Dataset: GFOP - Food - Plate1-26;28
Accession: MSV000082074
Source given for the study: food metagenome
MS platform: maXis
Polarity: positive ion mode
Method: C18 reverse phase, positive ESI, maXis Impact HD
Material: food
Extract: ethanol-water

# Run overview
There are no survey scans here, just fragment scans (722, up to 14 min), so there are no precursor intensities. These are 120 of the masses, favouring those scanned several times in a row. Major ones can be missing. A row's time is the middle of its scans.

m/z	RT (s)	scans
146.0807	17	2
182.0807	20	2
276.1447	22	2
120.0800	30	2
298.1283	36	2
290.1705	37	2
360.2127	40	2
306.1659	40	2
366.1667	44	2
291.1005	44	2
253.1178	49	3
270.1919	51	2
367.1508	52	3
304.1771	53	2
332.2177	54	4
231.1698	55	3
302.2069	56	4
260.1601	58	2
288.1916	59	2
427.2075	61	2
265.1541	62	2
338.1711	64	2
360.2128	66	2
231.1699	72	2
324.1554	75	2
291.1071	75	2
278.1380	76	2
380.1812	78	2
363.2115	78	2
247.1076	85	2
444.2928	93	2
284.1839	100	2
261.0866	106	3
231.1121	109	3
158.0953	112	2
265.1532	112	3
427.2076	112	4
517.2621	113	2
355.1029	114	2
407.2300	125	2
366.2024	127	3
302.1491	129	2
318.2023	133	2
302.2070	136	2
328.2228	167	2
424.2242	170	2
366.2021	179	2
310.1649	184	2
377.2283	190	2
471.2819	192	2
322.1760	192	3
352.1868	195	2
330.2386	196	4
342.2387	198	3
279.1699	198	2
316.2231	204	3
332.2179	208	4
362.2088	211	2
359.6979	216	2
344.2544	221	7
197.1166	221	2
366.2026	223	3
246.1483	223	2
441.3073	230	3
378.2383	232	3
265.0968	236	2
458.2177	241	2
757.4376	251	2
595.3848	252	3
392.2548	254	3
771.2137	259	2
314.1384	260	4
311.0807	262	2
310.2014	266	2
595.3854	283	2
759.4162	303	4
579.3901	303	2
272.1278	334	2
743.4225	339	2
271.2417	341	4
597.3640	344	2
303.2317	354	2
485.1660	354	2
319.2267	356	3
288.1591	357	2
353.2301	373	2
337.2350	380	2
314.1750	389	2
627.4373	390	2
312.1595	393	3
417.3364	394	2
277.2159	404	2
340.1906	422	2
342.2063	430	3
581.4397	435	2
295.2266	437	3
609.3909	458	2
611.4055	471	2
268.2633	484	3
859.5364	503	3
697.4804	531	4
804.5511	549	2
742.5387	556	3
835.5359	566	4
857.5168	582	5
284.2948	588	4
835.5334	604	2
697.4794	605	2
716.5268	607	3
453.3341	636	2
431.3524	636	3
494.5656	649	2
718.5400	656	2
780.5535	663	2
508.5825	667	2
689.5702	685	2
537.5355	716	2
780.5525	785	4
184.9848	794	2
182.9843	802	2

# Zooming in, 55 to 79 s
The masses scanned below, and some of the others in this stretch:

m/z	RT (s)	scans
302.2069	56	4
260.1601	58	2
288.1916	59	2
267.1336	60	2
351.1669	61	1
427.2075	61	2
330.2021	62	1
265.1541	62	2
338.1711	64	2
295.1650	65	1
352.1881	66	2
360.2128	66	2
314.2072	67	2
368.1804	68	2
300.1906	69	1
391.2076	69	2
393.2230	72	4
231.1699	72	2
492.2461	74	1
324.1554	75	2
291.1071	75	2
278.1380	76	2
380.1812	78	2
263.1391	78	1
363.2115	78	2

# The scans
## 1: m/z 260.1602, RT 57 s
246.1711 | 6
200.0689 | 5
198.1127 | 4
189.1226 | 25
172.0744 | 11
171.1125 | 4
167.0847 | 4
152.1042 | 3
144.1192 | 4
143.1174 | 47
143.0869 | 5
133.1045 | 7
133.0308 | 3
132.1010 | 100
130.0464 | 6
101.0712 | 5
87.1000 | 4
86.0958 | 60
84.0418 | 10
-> C11H22N3O4+; most likely C11H21N3O4 as [M+H]+. No structure assigned. Class: Polypeptides.
Peak formulas, by exact mass:
- 189.1226 C8H17N2O3+ loss of C3H5NO
- 171.1125 C8H15N2O2+ loss of C3H7NO2
- 143.1174 C7H15N2O+ loss of C4H7NO3
- 132.1010 C6H14NO2+ loss of C5H8N2O2
- 101.0712 C4H9N2O+ loss of C7H13NO3
- 86.0958 C5H12N+ loss of C6H10N2O4
Structure candidates for C11H21N3O4 [M+H]+, most likely first:
- Ala-Gly-Leu, CC(C)CC(NC(=O)CNC(=O)C(C)N)C(=O)O 0.45
- Ala-Gly-Ile, CCC(C)C(NC(=O)CNC(=O)C(C)N)C(=O)O 0.07
- something else 0.48

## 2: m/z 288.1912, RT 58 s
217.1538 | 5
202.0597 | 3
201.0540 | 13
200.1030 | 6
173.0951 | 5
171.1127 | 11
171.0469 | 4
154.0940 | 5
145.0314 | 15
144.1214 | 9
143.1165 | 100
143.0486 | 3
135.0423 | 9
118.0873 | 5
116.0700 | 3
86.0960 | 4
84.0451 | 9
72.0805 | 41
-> [M+H]+ of C13H25N3O4; a weak lead is Ala-Val-Val, CC(N)C(=O)NC(C(=O)NC(C(=O)O)C(C)C)C(C)C or something close to it.
Peak formulas, by exact mass:
- 217.1538 C10H21N2O3+ loss of C3H5NO
- 173.0951 C12H13O+
- 171.1127 C8H15N2O2+ loss of C5H11NO2
- 143.1165 C7H15N2O+ loss of C6H11NO3
- 72.0805 C4H10N+

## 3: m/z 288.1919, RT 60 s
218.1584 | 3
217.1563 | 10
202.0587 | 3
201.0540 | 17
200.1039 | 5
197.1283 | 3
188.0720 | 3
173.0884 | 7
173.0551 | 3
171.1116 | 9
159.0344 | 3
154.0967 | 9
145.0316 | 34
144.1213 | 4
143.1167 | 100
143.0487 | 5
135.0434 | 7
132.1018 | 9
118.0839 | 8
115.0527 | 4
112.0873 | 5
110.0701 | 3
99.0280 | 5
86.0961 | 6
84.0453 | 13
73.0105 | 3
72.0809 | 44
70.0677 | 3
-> C13H26N3O4+; most likely C13H25N3O4 as [M+H]+. No structure assigned. Class: Carboxylic acids and derivatives.
Peak formulas, by exact mass:
- 217.1563 C13H19N3+•
- 171.1116 C8H15N2O2+ loss of C5H11NO2
- 154.0967 C7H12N3O+ loss of C6H14O3
- 143.1167 C7H15N2O+ loss of C6H11NO3
- 143.0487 C10H7O+
- 135.0434 C8H7O2+
- 132.1018 C6H14NO2+ loss of C7H12N2O2
- 86.0961 C5H12N+
- 72.0809 C4H10N+
Structure candidates for C13H25N3O4 [M+H]+, most likely first:
- Ala-Val-Val, CC(N)C(=O)NC(C(=O)NC(C(=O)O)C(C)C)C(C)C 0.32
- Gly-Leu-Val, CC(C)CC(NC(=O)CN)C(=O)NC(C(=O)O)C(C)C 0.13
- Gly-Ile-Val, CCC(C)C(NC(=O)CN)C(=O)NC(C(=O)O)C(C)C 0.11
- something else 0.44

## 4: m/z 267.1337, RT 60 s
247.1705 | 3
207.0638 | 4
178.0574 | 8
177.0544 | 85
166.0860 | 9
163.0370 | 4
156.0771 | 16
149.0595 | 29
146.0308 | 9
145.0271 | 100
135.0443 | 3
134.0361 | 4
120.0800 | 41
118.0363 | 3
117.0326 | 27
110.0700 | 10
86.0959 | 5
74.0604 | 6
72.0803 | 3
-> C13H19N2O4+; most likely C13H18N2O4 as [M+H]+. No structure assigned.
Peak formulas, by exact mass:
- 177.0544 C10H9O3+ loss of C3H10N2O
- 166.0860 C9H12NO2+ loss of C4H7NO2
- 149.0595 C9H9O2+ loss of C4H10N2O2
- 145.0271 C9H5O2+
- 120.0800 C8H10N+ loss of C5H9NO4
- 117.0326 C8H5O+ loss of C5H14N2O3
- 86.0959 C5H12N+ loss of C8H7NO4
- 74.0604 C3H8NO+ loss of C10H11NO3

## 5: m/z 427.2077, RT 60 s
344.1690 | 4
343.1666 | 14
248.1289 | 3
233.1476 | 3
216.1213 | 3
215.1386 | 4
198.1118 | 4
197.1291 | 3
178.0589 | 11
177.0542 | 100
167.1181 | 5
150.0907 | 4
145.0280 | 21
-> C20H31N2O8+; most likely C20H30N2O8 as [M+H]+. No structure assigned. Class: Cinnamic acids and derivatives.
Peak formulas, by exact mass:
- 215.1386 C10H19N2O3+
- 177.0542 C10H9O3+
- 145.0280 C9H5O2+
Structure candidates for C20H30N2O8 [M+H]+, most likely first:
- COc1cc(C=CC(=O)NCCCCNCC(=O)C(O)C(O)C(O)CO)ccc1O (in silico) 0.21
- something else 0.79

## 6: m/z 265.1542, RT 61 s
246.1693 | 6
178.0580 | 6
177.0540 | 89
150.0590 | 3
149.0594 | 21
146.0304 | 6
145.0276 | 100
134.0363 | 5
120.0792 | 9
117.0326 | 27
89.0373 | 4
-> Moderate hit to Feruloylputrescine, COc1cc(C=CC(=O)NCCCCN)ccc1O; C14H20N2O3 as [M+H]+. The formula is firmer than the structure. Belongs to Phenylpropanoids and polyketides / Cinnamic acids and derivatives.
Peak formulas, by exact mass:
- 177.0540 C10H9O3+ loss of C4H12N2
- 149.0594 C9H9O2+ loss of C5H12N2O
- 145.0276 C9H5O2+
- 117.0326 C8H5O+ loss of C6H16N2O2
- 89.0373 C7H5+ loss of C7H16N2O3

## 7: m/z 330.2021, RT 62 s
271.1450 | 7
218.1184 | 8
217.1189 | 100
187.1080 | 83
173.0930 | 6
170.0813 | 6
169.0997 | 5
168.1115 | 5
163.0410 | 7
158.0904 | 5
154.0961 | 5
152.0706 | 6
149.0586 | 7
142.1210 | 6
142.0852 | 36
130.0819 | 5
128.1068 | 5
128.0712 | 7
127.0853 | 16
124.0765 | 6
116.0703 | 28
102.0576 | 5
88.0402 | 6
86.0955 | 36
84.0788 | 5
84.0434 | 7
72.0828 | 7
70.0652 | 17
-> [M+H]+ of C15H27N3O5; a weak lead is Ile-Pro-Thr, CCC(C)C(N)C(=O)N1CCCC1C(=O)NC(C(=O)O)C(C)O or something close to it. Class: Carboxylic acids and derivatives.
Peak formulas, by exact mass:
- 217.1189 C12H15N3O+•
- 169.0997 C13H13+
- 168.1115 C8H14N3O+ loss of C7H14O4
- 154.0961 C7H12N3O+ loss of C8H16O4
- 152.0706 C8H10NO2+ loss of C7H18N2O3
- 149.0586 C9H9O2+
- 142.1210 C8H16NO+ loss of C7H12N2O4
- 142.0852 C7H12NO2+ loss of C8H16N2O3
- 128.1068 C7H14NO+
- 127.0853 C6H11N2O+
- 116.0703 C5H10NO2+
- 86.0955 C5H12N+
- 84.0434 C4H6NO+
- 70.0652 C4H8N+

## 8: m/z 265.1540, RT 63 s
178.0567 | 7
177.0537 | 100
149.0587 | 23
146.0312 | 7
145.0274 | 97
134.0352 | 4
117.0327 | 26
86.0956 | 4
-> Level 2: Feruloylputrescine | C14H20N2O3 | [M+H]+ | C(=Cc1ccc(O)c(OC)c1)C(=O)NCCCCN. Class: Phenylpropanoids and polyketides > Cinnamic acids and derivatives.
Peak formulas, by exact mass:
- 177.0537 C10H9O3+ feruloyl acylium
- 149.0587 C9H9O2+ from *C=Cc1ccc(O)c(OC)c1
- 145.0274 C9H5O2+
- 117.0327 C8H5O+ loss of C6H16N2O2

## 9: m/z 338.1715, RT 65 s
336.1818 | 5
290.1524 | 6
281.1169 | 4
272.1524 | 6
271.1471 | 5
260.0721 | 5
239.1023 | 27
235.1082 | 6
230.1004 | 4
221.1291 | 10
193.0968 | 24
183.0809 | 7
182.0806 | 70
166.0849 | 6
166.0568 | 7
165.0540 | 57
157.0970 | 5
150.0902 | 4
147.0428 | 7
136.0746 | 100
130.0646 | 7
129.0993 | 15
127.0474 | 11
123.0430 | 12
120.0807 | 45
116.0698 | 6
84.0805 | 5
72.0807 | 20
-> [M+H]+ of C16H23N3O5; a weak lead is Val-Gly-Tyr, CC(C)C(N)C(=O)NCC(=O)NC(Cc1ccc(O)cc1)C(=O)O or something close to it. Class: Polypeptides.
Peak formulas, by exact mass:
- 239.1023 C11H15N2O4+ loss of C5H9NO
- 230.1004 C10H16NO5+ loss of C6H8N2
- 193.0968 C10H13N2O2+ loss of C6H11NO3
- 182.0806 C9H12NO3+ loss of C7H12N2O2
- 166.0849 C9H12NO2+ loss of C7H12N2O3
- 165.0540 C9H9O3+ loss of C7H15N3O2
- 157.0970 C7H13N2O2+ loss of C9H11NO3
- 150.0902 C9H12NO+ loss of C7H12N2O4
- 147.0428 C9H7O2+ loss of C7H17N3O3
- 136.0746 C8H10NO+
- 130.0646 C9H8N+
- 123.0430 C7H7O2+
- 120.0807 C8H10N+
- 116.0698 C5H10NO2+
- 84.0805 C5H10N+
- 72.0807 C4H10N+

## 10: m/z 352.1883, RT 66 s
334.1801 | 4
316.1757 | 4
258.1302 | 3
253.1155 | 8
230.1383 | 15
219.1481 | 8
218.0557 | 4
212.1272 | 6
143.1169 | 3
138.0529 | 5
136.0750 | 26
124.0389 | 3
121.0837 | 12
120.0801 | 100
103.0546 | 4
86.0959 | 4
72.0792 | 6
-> [M+H]+ of C17H25N3O5; a weak lead is Phe-Ser-Val, CC(C)C(NC(=O)C(CO)NC(=O)C(N)Cc1ccccc1)C(=O)O or something close to it.
Peak formulas, by exact mass:
- 253.1155 C12H17N2O4+ loss of C5H9NO
- 230.1383 C11H20NO4+ loss of C6H6N2O
- 219.1481 C13H19N2O+ loss of C4H7NO4
- 212.1272 C11H18NO3+ loss of C6H8N2O2
- 136.0750 C8H10NO+
- 120.0801 C8H10N+
- 103.0546 C8H7+
- 86.0959 C5H12N+

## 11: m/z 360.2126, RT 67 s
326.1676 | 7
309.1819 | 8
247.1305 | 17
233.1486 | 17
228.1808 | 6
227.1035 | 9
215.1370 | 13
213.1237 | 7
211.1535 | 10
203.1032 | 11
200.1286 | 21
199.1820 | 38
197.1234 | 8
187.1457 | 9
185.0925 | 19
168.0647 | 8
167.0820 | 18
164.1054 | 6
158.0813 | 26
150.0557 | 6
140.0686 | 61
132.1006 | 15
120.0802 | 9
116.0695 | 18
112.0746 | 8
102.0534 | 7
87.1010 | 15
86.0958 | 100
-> Ion formula probably C16H30N3O6+.
Peak formulas, by exact mass:
- 326.1676 C15H24N3O5+
- 247.1305 C15H19O3+
- 233.1486 C10H21N2O4+ loss of C6H9NO2
- 215.1370 C10H19N2O3+ loss of C6H11NO3
- 200.1286 C13H16N2+•
- 168.0647 C8H10NO3+ loss of C8H20N2O3
- 164.1054 C10H14NO+ loss of C6H16N2O5
- 158.0813 C7H12NO3+
- 132.1006 C6H14NO2+
- 120.0802 C8H10N+
- 116.0695 C5H10NO2+
- 112.0746 C6H10NO+
- 102.0534 C4H8NO2+
- 86.0958 C5H12N+
Structure candidates for C16H29N3O6 [M+H]+, most likely first:
- Leu-Leu-Asp, CC(C)CC(N)C(=O)NC(CC(C)C)C(=O)NC(CC(=O)O)C(=O)O 0.13
- Leu-Asp-Leu, CC(C)CC(N)C(=O)NC(CC(=O)O)C(=O)NC(CC(C)C)C(=O)O 0.09
- Leu-Ile-Asp, CCC(C)C(NC(=O)C(N)CC(C)C)C(=O)NC(CC(=O)O)C(=O)O 0.06
- Leu-Asp-Ile, CCC(C)C(NC(=O)C(CC(=O)O)NC(=O)C(N)CC(C)C)C(=O)O 0.06
- Ile-Leu-Asp, CCC(C)C(N)C(=O)NC(CC(C)C)C(=O)NC(CC(=O)O)C(=O)O 0.05
- something else 0.61

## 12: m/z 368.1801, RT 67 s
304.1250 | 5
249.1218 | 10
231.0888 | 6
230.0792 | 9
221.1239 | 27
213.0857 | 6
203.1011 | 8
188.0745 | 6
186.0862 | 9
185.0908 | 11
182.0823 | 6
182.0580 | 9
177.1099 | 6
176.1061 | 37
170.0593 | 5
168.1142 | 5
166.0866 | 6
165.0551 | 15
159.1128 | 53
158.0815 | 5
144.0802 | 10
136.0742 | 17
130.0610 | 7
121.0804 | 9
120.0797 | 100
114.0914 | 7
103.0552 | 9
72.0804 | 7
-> [M+H]+ of C17H25N3O6; a weak lead is Thr-Thr-Phe, CC(O)C(N)C(=O)NC(C(=O)NC(Cc1ccccc1)C(=O)O)C(C)O or something close to it.
Peak formulas, by exact mass:
- 249.1218 C13H17N2O3+ loss of C4H9NO3
- 213.0857 C9H13N2O4+ loss of C8H13NO2
- 203.1011 C8H15N2O4+ loss of C9H11NO2
- 186.0862 C7H12N3O3+ loss of C10H14O3
- 185.0908 C8H13N2O3+ loss of C9H13NO3
- 176.1061 C11H14NO+ loss of C6H12N2O5
- 170.0593 C11H8NO+
- 159.1128 C7H15N2O2+
- 144.0802 C10H10N+
- 136.0742 C8H10NO+
- 130.0610 C4H8N3O2+
- 120.0797 C8H10N+
- 114.0914 C6H12NO+
- 72.0804 C4H10N+

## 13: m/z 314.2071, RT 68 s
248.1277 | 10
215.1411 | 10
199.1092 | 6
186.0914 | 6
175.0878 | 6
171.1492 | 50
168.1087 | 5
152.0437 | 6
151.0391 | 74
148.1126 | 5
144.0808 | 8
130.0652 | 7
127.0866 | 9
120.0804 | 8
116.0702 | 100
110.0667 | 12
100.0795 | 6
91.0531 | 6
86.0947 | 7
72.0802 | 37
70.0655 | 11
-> C15H28N3O4+; most likely C15H27N3O4 as [M+H]+. No structure assigned.
Peak formulas, by exact mass:
- 186.0914 C12H12NO+
- 171.1492 C9H19N2O+ loss of C6H9NO3
- 151.0391 C8H7O3+
- 144.0808 C10H10N+
- 130.0652 C9H8N+
- 127.0866 C6H11N2O+ loss of C9H17NO3
- 120.0804 C8H10N+ loss of C7H18N2O4
- 116.0702 C5H10NO2+ loss of C10H18N2O2
- 91.0531 C7H7+
- 72.0802 C4H10N+
- 70.0655 C4H8N+
Structure candidates for C15H27N3O4 [M+H]+, most likely first:
- Val-Val-Pro, CC(C)C(N)C(=O)NC(C(=O)N1CCCC1C(=O)O)C(C)C 0.13
- CCCC(N)C(=O)NC(C(=O)N1CCCC1C(=O)O)C(C)C (in silico) 0.03
- something else 0.84

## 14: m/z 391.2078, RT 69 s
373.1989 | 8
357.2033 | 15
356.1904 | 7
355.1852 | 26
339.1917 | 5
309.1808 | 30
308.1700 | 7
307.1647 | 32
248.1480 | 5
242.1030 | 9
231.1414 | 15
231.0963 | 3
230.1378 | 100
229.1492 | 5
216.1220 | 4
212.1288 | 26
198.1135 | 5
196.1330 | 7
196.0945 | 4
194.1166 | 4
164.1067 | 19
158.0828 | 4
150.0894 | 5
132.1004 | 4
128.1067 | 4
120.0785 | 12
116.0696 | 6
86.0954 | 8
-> C17H31N2O8+; most likely C17H30N2O8 as [M+H]+. No structure assigned. Class: Carboxylic acids and derivatives.
Peak formulas, by exact mass:
- 355.1852 C17H27N2O6+ loss of 2 H2O
- 309.1808 C16H25N2O4+
- 307.1647 C16H23N2O4+
- 248.1480 C11H22NO5+ loss of C6H9NO3
- 230.1378 C11H20NO4+ loss of C6H11NO4
- 212.1288 C14H16N2+•
- 196.1330 C11H18NO2+ loss of C6H13NO6
- 194.1166 C11H16NO2+ loss of C6H15NO6
- 164.1067 C10H14NO+
- 128.1067 C7H14NO+
- 116.0696 C5H10NO2+
- 86.0954 C5H12N+
Structure candidates for C17H30N2O8 [M+H]+, most likely first:
- CC(C)CC(NCC(=O)C(O)C(O)C(O)CO)C(=O)N1CCCC1C(=O)O (in silico) 0.17
- CCC(C)C(NCC(=O)C(O)C(O)C(O)CO)C(=O)N1CCCC1C(=O)O (in silico) 0.03
- something else 0.80

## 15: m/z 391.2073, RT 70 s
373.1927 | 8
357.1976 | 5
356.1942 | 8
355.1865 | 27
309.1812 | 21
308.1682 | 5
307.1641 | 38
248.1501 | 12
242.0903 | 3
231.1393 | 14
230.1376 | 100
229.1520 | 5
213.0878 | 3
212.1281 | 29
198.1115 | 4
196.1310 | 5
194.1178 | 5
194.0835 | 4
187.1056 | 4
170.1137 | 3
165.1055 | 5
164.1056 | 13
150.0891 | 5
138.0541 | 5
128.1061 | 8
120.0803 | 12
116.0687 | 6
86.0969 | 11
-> C17H31N2O8+; most likely C17H30N2O8 as [M+H]+. No structure assigned. Class: Carboxylic acids and derivatives.
Peak formulas, by exact mass:
- 307.1641 C16H23N2O4+
- 248.1501 C14H20N2O2+•
- 230.1376 C11H20NO4+ loss of C6H11NO4
- 212.1281 C11H18NO3+ loss of C6H13NO5
- 196.1310 C11H18NO2+ loss of C6H13NO6
- 164.1056 C10H14NO+
- 138.0541 C7H8NO2+
- 128.1061 C7H14NO+
- 120.0803 C8H10N+
- 86.0969 C5H12N+
Structure candidates for C17H30N2O8 [M+H]+, most likely first:
- CC(C)CC(NCC(=O)C(O)C(O)C(O)CO)C(=O)N1CCCC1C(=O)O (in silico) 0.17
- CCC(C)C(NCC(=O)C(O)C(O)C(O)CO)C(=O)N1CCCC1C(=O)O (in silico) 0.03
- something else 0.80

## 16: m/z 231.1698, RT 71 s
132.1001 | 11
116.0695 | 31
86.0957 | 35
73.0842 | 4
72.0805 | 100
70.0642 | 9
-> C11H23N2O3+; most likely C11H22N2O3 as [M+H]+. No structure assigned. Class: Carboxylic acids and derivatives.
Peak formulas, by exact mass:
- 116.0695 C5H10NO2+ loss of C6H13NO
- 86.0957 C5H12N+ loss of C6H11NO3
- 72.0805 C4H10N+ loss of C7H13NO3
- 70.0642 C4H8N+ loss of C7H15NO3

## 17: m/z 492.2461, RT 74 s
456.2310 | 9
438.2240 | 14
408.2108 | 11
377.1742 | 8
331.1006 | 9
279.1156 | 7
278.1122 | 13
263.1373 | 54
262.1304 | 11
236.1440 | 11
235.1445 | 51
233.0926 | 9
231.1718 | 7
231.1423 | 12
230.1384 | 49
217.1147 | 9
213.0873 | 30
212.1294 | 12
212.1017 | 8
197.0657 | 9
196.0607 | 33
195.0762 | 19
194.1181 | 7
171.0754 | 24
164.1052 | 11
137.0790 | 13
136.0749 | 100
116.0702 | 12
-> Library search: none. Formula: undetermined. By mass alone: 171.0754 C7H11N2O3+, 116.0702 C5H10NO2+.

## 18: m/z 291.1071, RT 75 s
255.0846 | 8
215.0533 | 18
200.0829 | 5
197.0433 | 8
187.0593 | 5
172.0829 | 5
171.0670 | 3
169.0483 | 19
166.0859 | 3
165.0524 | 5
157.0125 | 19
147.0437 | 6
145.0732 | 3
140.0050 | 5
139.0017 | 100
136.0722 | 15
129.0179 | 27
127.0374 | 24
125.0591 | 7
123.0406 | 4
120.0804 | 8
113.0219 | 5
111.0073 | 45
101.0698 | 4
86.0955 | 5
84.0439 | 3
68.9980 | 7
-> Ion formula probably C12H19O8+. A better scan would help confirm this.
Peak formulas, by exact mass:
- 255.0846 C12H15O6+ loss of 2 H2O
- 215.0533 C9H11O6+ loss of C3H8O2
- 197.0433 C9H9O5+
- 187.0593 C8H11O5+ loss of C4H8O3
- 169.0483 C8H9O4+ loss of C4H10O4
- 157.0125 C6H5O5+ loss of C6H14O3
- 147.0437 C9H7O2+
- 129.0179 C5H5O4+ loss of C7H14O4
- 127.0374 C6H7O3+ loss of C6H12O5
- 125.0591 C7H9O2+ loss of C5H10O6
- 113.0219 C5H5O3+ loss of C7H14O5
- 111.0073 C5H3O3+ loss of C7H16O5
Structure candidates for C12H20O9 [M+H-H2O]+, most likely first:
- CC(C)OC1OC(COC(=O)CC(=O)O)C(O)C(O)C1O (in silico) 0.15
- something else 0.85

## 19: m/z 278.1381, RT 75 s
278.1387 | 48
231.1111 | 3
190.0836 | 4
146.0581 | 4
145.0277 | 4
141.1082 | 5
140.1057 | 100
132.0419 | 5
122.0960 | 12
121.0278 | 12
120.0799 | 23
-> C15H20NO4+; most likely C15H19NO4 as [M+H]+. No structure assigned. Class: Benzene and substituted derivatives.
Peak formulas, by exact mass:
- 278.1387 C15H20NO4+ (precursor)
- 140.1057 C8H14NO+ loss of C7H6O3
- 122.0960 C8H12N+ loss of C7H8O4
- 121.0278 C7H5O2+ loss of C8H15NO2
- 120.0799 C8H10N+ loss of C7H10O4

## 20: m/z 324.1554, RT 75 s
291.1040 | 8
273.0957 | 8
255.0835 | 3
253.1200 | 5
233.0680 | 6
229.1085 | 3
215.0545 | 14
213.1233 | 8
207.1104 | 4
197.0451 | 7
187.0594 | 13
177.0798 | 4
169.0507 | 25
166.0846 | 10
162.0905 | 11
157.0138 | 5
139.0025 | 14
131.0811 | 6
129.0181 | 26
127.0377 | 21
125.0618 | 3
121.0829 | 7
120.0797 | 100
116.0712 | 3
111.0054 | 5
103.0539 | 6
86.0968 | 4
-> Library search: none. Formula candidates: C15H22N3O5+, score 0.32. By mass alone: 129.0181 C5H5O4+, 120.0797 C8H10N+, 103.0539 C8H7+.

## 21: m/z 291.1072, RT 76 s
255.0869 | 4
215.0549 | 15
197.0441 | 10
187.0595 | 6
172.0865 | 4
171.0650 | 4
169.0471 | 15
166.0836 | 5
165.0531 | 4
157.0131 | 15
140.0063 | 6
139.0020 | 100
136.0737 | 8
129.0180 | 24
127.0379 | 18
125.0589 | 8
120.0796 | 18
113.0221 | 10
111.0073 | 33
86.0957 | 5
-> Formula only (level 4): C12H18O8, [M+H]+.
Peak formulas, by exact mass:
- 215.0549 C9H11O6+ loss of C3H8O2
- 197.0441 C9H9O5+
- 187.0595 C8H11O5+ loss of C4H8O3
- 165.0531 C9H9O3+
- 157.0131 C6H5O5+ loss of C6H14O3
- 129.0180 C5H5O4+ loss of C7H14O4
- 127.0379 C6H7O3+ loss of C6H12O5
- 125.0589 C7H9O2+ loss of C5H10O6
- 113.0221 C5H5O3+ loss of C7H14O5
- 111.0073 C5H3O3+ loss of C7H16O5

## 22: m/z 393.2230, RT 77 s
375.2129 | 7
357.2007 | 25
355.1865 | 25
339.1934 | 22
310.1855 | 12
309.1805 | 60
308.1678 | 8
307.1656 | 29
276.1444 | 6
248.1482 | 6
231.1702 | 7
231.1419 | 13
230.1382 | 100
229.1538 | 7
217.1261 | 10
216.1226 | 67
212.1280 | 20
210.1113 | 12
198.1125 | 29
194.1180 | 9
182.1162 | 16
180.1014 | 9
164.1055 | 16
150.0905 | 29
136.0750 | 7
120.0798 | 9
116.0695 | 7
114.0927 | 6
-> C17H33N2O8+; most likely C17H32N2O8 as [M+H]+. No structure assigned. Class: Carboxylic acids and derivatives.
Peak formulas, by exact mass:
- 357.2007 C17H29N2O6+ loss of 2 H2O
- 309.1805 C16H25N2O4+
- 248.1482 C11H22NO5+ loss of C6H11NO3
- 231.1702 C11H23N2O3+ loss of C6H10O5
- 230.1382 C11H20NO4+ loss of C6H13NO4
- 229.1538 C11H21N2O3+ loss of C6H12O5
- 216.1226 C10H18NO4+ loss of C7H15NO4
- 212.1280 C11H18NO3+ loss of C6H15NO5
- 210.1113 C11H16NO3+
- 198.1125 C10H16NO3+ loss of C7H17NO5
- 182.1162 C10H16NO2+
- 180.1014 C10H14NO2+
- 164.1055 C10H14NO+
- 150.0905 C9H12NO+
- 136.0750 C8H10NO+
- 120.0798 C8H10N+
- 116.0695 C5H10NO2+

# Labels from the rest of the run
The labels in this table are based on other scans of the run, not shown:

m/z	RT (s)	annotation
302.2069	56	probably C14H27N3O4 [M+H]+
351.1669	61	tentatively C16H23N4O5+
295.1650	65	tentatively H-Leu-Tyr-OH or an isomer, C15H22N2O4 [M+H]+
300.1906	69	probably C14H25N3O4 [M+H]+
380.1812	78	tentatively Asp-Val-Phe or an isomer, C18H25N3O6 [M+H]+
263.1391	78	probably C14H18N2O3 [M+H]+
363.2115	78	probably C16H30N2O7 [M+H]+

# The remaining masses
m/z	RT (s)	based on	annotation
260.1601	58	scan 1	probably C11H21N3O4 [M+H]+
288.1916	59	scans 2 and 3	tentatively Ala-Val-Val or an isomer, C13H25N3O4 [M+H]+
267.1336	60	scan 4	probably C13H18N2O4 [M+H]+
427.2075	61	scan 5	probably C20H30N2O8 [M+H]+
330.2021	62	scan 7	tentatively Ile-Pro-Thr or an isomer, C15H27N3O5 [M+H]+
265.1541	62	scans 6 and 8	putatively Feruloylputrescine, C14H20N2O3 [M+H]+
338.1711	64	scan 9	tentatively Val-Gly-Tyr or an isomer, C16H23N3O5 [M+H]+
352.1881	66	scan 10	tentatively Phe-Ser-Val or an isomer, C17H25N3O5 [M+H]+
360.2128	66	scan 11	tentatively C16H30N3O6+
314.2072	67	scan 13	probably C15H27N3O4 [M+H]+
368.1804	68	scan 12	tentatively Thr-Thr-Phe or an isomer, C17H25N3O6 [M+H]+
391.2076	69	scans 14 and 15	probably C17H30N2O8 [M+H]+
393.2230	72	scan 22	probably C17H32N2O8 [M+H]+
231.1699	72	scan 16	probably C11H22N2O3 [M+H]+
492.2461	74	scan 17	unknown
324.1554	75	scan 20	unknown
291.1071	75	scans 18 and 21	probably C12H18O8 [M+H]+
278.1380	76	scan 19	probably C15H19NO4 [M+H]+